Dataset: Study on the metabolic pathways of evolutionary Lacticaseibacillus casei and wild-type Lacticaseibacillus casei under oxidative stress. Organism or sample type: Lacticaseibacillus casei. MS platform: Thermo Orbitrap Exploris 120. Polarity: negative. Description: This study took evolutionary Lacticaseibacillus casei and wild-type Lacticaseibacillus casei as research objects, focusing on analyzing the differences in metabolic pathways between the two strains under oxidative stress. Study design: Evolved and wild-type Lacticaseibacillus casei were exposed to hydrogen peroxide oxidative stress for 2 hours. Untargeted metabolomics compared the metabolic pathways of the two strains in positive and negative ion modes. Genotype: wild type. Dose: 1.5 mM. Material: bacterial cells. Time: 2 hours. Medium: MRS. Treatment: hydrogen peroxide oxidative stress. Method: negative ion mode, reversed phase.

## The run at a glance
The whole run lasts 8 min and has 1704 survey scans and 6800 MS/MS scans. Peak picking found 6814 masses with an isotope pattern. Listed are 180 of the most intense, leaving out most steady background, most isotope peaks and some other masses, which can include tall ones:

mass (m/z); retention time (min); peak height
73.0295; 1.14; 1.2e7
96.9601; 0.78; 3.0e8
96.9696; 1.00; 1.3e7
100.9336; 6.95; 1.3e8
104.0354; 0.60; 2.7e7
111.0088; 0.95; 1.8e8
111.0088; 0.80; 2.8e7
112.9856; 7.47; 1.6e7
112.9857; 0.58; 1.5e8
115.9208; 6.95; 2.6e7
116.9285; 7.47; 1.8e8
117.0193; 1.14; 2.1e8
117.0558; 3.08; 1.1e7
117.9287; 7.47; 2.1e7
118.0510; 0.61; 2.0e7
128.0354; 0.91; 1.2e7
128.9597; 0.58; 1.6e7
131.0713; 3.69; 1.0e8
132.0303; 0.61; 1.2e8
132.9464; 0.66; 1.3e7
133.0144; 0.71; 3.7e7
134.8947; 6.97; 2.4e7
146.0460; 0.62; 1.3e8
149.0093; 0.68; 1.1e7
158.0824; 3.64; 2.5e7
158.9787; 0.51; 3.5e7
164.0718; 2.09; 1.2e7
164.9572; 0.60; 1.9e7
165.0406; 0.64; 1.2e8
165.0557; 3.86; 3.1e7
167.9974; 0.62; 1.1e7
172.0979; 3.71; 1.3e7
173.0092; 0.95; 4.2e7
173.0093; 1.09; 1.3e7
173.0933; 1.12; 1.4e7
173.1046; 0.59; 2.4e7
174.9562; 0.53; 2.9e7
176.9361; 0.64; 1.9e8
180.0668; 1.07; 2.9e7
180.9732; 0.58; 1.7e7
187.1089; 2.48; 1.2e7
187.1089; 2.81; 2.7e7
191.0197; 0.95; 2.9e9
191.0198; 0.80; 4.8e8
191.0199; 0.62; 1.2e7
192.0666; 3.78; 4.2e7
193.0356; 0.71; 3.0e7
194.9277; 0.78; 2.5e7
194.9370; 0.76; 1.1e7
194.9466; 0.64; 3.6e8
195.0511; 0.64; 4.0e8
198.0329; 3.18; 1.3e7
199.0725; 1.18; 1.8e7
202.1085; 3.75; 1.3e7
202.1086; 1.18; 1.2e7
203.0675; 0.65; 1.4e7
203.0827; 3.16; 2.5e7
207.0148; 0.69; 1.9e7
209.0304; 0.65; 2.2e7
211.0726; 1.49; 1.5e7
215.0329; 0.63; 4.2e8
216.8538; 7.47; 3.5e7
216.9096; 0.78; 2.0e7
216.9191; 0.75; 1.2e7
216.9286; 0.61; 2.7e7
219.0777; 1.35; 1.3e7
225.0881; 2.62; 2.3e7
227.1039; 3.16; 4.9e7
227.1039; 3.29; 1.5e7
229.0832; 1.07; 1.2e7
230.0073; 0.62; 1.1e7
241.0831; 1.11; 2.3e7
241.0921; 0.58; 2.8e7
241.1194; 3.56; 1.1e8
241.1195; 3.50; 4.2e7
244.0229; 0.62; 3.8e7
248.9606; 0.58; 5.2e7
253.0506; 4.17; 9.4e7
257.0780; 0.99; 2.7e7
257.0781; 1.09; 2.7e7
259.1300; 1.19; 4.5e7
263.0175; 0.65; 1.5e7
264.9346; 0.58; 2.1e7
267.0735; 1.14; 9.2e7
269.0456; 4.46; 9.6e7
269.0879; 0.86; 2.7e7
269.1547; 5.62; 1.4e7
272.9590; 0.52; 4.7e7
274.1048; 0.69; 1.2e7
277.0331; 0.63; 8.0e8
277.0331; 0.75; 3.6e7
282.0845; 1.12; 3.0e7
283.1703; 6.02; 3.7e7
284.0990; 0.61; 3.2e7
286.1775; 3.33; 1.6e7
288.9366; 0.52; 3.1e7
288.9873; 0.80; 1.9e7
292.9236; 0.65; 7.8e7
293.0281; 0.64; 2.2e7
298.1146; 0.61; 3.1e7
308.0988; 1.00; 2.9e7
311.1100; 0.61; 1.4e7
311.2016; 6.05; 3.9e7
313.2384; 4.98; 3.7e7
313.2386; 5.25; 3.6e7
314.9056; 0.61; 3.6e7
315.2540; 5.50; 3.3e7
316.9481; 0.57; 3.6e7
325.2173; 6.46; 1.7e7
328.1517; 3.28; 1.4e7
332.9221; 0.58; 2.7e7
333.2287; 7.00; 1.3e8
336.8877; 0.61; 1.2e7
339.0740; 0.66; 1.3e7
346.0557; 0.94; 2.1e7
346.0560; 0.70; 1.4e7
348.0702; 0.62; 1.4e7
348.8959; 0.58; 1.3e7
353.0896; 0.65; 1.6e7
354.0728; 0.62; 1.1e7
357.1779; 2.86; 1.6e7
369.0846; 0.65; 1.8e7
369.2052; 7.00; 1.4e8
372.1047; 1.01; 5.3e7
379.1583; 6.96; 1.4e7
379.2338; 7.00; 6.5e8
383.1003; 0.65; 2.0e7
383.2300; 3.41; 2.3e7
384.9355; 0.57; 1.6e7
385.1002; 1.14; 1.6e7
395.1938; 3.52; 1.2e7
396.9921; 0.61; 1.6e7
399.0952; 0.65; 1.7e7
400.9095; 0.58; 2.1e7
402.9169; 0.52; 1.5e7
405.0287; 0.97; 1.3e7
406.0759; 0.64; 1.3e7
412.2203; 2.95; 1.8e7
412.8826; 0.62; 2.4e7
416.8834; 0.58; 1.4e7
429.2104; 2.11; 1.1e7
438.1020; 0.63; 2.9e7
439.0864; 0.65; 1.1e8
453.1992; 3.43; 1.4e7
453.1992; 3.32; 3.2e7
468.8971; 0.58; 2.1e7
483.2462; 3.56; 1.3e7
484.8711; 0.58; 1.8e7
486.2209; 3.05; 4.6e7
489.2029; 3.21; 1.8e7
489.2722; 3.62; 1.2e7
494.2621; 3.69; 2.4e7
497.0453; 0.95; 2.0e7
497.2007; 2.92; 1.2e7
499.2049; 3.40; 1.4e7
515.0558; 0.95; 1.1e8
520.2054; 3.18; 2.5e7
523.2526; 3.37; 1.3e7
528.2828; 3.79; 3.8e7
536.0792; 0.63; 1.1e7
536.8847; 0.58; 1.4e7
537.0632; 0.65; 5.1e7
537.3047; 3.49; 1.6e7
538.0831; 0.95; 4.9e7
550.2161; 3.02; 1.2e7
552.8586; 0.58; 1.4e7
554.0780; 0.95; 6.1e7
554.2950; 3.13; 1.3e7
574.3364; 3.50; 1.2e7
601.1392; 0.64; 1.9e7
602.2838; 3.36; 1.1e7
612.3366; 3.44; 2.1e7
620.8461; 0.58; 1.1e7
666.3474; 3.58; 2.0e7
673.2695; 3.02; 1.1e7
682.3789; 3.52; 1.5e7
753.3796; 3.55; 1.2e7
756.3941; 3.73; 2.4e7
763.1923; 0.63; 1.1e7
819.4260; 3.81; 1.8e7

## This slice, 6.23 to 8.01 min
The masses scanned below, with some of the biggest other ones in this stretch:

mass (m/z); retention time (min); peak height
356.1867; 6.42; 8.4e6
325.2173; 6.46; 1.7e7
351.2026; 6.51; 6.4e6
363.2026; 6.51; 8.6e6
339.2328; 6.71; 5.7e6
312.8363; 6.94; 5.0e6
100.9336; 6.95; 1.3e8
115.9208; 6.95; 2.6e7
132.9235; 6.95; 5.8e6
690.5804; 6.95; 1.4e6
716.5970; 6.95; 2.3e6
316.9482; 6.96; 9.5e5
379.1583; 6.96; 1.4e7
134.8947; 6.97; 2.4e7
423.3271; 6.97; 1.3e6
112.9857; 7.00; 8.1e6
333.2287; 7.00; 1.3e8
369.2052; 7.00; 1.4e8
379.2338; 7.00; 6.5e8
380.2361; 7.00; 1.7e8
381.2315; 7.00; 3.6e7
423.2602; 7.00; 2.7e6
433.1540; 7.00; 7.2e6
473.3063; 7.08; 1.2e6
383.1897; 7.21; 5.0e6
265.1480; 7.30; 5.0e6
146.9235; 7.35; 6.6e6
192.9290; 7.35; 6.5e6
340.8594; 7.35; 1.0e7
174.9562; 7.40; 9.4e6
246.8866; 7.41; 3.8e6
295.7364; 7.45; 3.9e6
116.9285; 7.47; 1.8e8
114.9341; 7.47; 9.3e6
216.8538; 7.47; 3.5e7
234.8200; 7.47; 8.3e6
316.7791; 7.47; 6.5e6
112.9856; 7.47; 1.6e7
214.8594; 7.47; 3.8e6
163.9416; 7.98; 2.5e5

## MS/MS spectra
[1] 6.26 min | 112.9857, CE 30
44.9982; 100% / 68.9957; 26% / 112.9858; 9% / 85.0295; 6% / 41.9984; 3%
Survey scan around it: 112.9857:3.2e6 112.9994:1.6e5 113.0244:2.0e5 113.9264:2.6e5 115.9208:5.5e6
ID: The ion is C2F3O2-. Some main peaks are unassigned, so the spectrum may be mixed.

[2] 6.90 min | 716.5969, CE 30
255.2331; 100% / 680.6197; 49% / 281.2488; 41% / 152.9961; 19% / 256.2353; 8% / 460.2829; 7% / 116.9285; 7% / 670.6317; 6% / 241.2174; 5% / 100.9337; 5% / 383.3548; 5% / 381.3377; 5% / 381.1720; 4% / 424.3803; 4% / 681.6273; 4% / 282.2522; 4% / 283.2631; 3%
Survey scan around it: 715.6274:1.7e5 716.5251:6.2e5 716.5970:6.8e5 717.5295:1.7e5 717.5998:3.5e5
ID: Likely formula C42H83NO5 ([M+Cl]-, ion C42H83ClNO5-). (p = 0.78) The spectrum may be mixed.
Assigned peaks: 152.9961 C4H6ClO4-; 241.2174 C15H29O2-; 255.2331 C16H31O2-; 281.2488 C18H33O2-; 381.3377 C24H45O3-; 424.3803 C26H50NO3-; 680.6197 C42H82NO5- loss of HCl

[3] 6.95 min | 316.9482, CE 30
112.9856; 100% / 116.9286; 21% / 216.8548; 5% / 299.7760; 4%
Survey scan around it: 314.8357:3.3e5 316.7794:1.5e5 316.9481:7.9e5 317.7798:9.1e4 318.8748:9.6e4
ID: Likely inorganic or metal-containing ion. (p = 0.80)

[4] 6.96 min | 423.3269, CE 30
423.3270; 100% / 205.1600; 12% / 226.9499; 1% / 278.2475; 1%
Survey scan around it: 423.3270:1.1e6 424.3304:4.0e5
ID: Likely formula C29H44O2 ([M-H]-, ion C29H43O2-). (p = 0.89). Likely class: Benzene and substituted derivatives.
Chance of each structure for C29H44O2 [M-H]-: CC(C)(C)c1cc(Cc2cc(C(C)(C)C)cc(C(C)(C)C)c2O)c(O)c(C(C)(C)C)c1 (11%); CC(C)(C)CC(C)(C)c1ccc(O)c(Cc2cc(C(C)(C)CC(C)(C)C)ccc2O)c1 (7%); something else (82%)
Assigned peaks: 205.1600 C14H21O-; 423.3270 C29H43O2- precursor

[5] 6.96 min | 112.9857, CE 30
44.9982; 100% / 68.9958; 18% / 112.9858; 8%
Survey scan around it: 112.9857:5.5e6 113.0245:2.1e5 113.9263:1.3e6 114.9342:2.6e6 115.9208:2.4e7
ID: Tentative composition C2F3O2-. Some main peaks are unassigned, so the spectrum may be mixed.

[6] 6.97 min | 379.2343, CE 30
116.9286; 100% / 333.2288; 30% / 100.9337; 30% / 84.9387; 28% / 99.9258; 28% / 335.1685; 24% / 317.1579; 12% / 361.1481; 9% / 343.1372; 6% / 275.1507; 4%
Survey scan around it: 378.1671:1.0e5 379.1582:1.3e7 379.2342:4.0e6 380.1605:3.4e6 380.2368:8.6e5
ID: The ion is C18H35O8-. A better scan would help confirm this. Some main peaks are unassigned, so the spectrum may be mixed. The spectrum may be mixed.

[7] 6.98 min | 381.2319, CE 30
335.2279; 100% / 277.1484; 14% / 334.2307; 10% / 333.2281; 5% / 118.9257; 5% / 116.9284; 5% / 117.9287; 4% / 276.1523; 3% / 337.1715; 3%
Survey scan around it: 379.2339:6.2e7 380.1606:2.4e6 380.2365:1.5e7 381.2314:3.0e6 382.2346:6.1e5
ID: The ion is C18H35O8-. What was isolated is the M+2 isotope of that ion.

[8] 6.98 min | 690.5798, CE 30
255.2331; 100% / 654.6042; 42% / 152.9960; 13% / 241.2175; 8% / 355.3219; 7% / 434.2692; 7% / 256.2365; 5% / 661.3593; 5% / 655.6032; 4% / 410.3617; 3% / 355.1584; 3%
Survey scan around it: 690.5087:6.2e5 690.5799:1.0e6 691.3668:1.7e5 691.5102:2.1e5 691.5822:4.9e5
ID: Tentatively the lipid Cer 40:0;O4 (C40H81NO5, [M+Cl]-). (p = 0.58).
Assigned peaks: 152.9960 C4H6ClO4-; 241.2175 C15H29O2-; 255.2331 C16H31O2-; 355.3219 C22H43O3-; 654.6042 C40H80NO5- loss of HCl

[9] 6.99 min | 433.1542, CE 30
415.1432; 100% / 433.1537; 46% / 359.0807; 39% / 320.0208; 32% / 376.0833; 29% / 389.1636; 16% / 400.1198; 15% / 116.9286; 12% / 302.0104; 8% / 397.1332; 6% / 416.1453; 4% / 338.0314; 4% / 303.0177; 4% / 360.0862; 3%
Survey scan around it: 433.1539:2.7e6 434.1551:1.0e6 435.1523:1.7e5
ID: Mass differences fit H2O to 415.1432, CO2 to 389.1636. Candidate ion formulas, none certain: C19H29O9S- 0.33. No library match.

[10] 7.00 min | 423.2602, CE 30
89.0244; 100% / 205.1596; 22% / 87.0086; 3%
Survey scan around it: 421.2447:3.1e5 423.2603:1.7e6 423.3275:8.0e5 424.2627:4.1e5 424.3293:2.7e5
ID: Level 4: C20H39O9-.
Assigned peaks: 89.0244 C3H5O3-; 205.1596 C14H21O-

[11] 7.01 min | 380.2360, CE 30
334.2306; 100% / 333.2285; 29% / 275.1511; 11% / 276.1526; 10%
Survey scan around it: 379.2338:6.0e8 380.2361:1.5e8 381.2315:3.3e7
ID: The ion is C18H35O8-. What was isolated is the M+1 isotope of that ion.

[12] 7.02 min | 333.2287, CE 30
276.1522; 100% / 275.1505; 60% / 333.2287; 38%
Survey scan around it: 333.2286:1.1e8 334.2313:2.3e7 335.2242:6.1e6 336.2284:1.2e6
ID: Appears at about the same time as scan 6, and together they fit one molecule, C17H34O6, as [M+HCOO]- there and [M-H]- here. So this ion is probably C17H33O6-.

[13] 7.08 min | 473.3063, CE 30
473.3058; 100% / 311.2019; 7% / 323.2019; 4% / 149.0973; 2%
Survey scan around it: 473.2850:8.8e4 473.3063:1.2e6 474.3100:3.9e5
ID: The ion is C32H41O3-. (p = 0.98). Likely class: Benzene and substituted derivatives.
Assigned peaks: 149.0973 C10H13O-; 311.2019 C21H27O2- loss of C11H14O; 323.2019 C22H27O2- loss of C10H14O; 473.3058 C32H41O3- precursor

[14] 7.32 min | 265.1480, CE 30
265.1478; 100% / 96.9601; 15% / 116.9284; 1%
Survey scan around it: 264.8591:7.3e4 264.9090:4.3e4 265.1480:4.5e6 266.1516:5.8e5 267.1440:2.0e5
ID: [M-H]- of C12H26O4S: Dodecyl sulfate, CCCCCCCCCCCCOS(=O)(=O)O, or an isomer much like it. (p = 0.91). Likely class: Organic sulfuric acids and derivatives.
Assigned peaks: 96.9601 HO4S- loss of C12H24; 265.1478 C12H25O4S- precursor

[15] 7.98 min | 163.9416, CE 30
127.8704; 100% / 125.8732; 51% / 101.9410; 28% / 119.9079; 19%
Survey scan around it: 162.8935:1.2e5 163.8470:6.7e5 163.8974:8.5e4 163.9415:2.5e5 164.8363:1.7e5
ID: Likely inorganic or metal-containing ion. (p = 0.80) The spectrum may be mixed.

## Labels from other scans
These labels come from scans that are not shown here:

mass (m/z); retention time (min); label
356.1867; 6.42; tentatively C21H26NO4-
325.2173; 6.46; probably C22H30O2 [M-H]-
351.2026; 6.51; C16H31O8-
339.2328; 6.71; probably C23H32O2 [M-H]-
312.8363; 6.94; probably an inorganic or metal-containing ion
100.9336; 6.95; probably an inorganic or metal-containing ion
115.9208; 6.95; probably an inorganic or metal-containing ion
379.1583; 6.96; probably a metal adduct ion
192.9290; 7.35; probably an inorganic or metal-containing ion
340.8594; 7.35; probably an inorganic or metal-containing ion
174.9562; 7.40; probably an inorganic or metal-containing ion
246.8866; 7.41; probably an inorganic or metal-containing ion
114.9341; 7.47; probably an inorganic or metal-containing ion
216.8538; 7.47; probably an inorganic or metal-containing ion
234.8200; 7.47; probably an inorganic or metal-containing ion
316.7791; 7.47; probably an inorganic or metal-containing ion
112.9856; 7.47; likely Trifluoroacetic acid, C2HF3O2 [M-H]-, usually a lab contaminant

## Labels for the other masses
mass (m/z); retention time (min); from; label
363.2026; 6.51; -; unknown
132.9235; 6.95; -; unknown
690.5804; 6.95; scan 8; tentatively Cer 40:0;O4, C40H81NO5 [M+Cl]-
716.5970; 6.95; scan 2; probably C42H83NO5 [M+Cl]- (the spectrum may be mixed)
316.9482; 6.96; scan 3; probably an inorganic or metal-containing ion
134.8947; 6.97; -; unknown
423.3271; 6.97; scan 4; probably C29H44O2 [M-H]-
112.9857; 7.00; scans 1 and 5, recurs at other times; probably C2F3O2- (the spectrum may be mixed) (perhaps background, or a peak's tail)
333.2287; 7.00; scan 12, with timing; probably [M-H]- of the molecule that gives 379.2338 (C17H34O6)
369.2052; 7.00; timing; probably [M+Cl]- of the molecule that gives 379.2338 (C17H34O6)
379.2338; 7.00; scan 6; probably C18H35O8- (the spectrum may be mixed), which with 333.2287 and 369.2052 fits [M+HCOO]- of C17H34O6
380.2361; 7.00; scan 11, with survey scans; probably an isotope peak of 379.2338
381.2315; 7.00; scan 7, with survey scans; probably an isotope peak of 379.2338
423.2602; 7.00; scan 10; C20H39O9-
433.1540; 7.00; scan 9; unknown
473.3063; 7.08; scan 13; C32H41O3-
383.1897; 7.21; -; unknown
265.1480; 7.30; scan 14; Dodecyl sulfate or an isomer, C12H26O4S [M-H]-, usually a lab contaminant
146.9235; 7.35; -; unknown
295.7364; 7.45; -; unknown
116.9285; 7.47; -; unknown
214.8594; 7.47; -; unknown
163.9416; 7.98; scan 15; probably an inorganic or metal-containing ion

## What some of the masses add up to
- At 7.00 min, 3 masses probably come from one molecule, C17H34O6: 379.2338 [M+HCOO]-, 333.2287 [M-H]- and 369.2052 [M+Cl]-.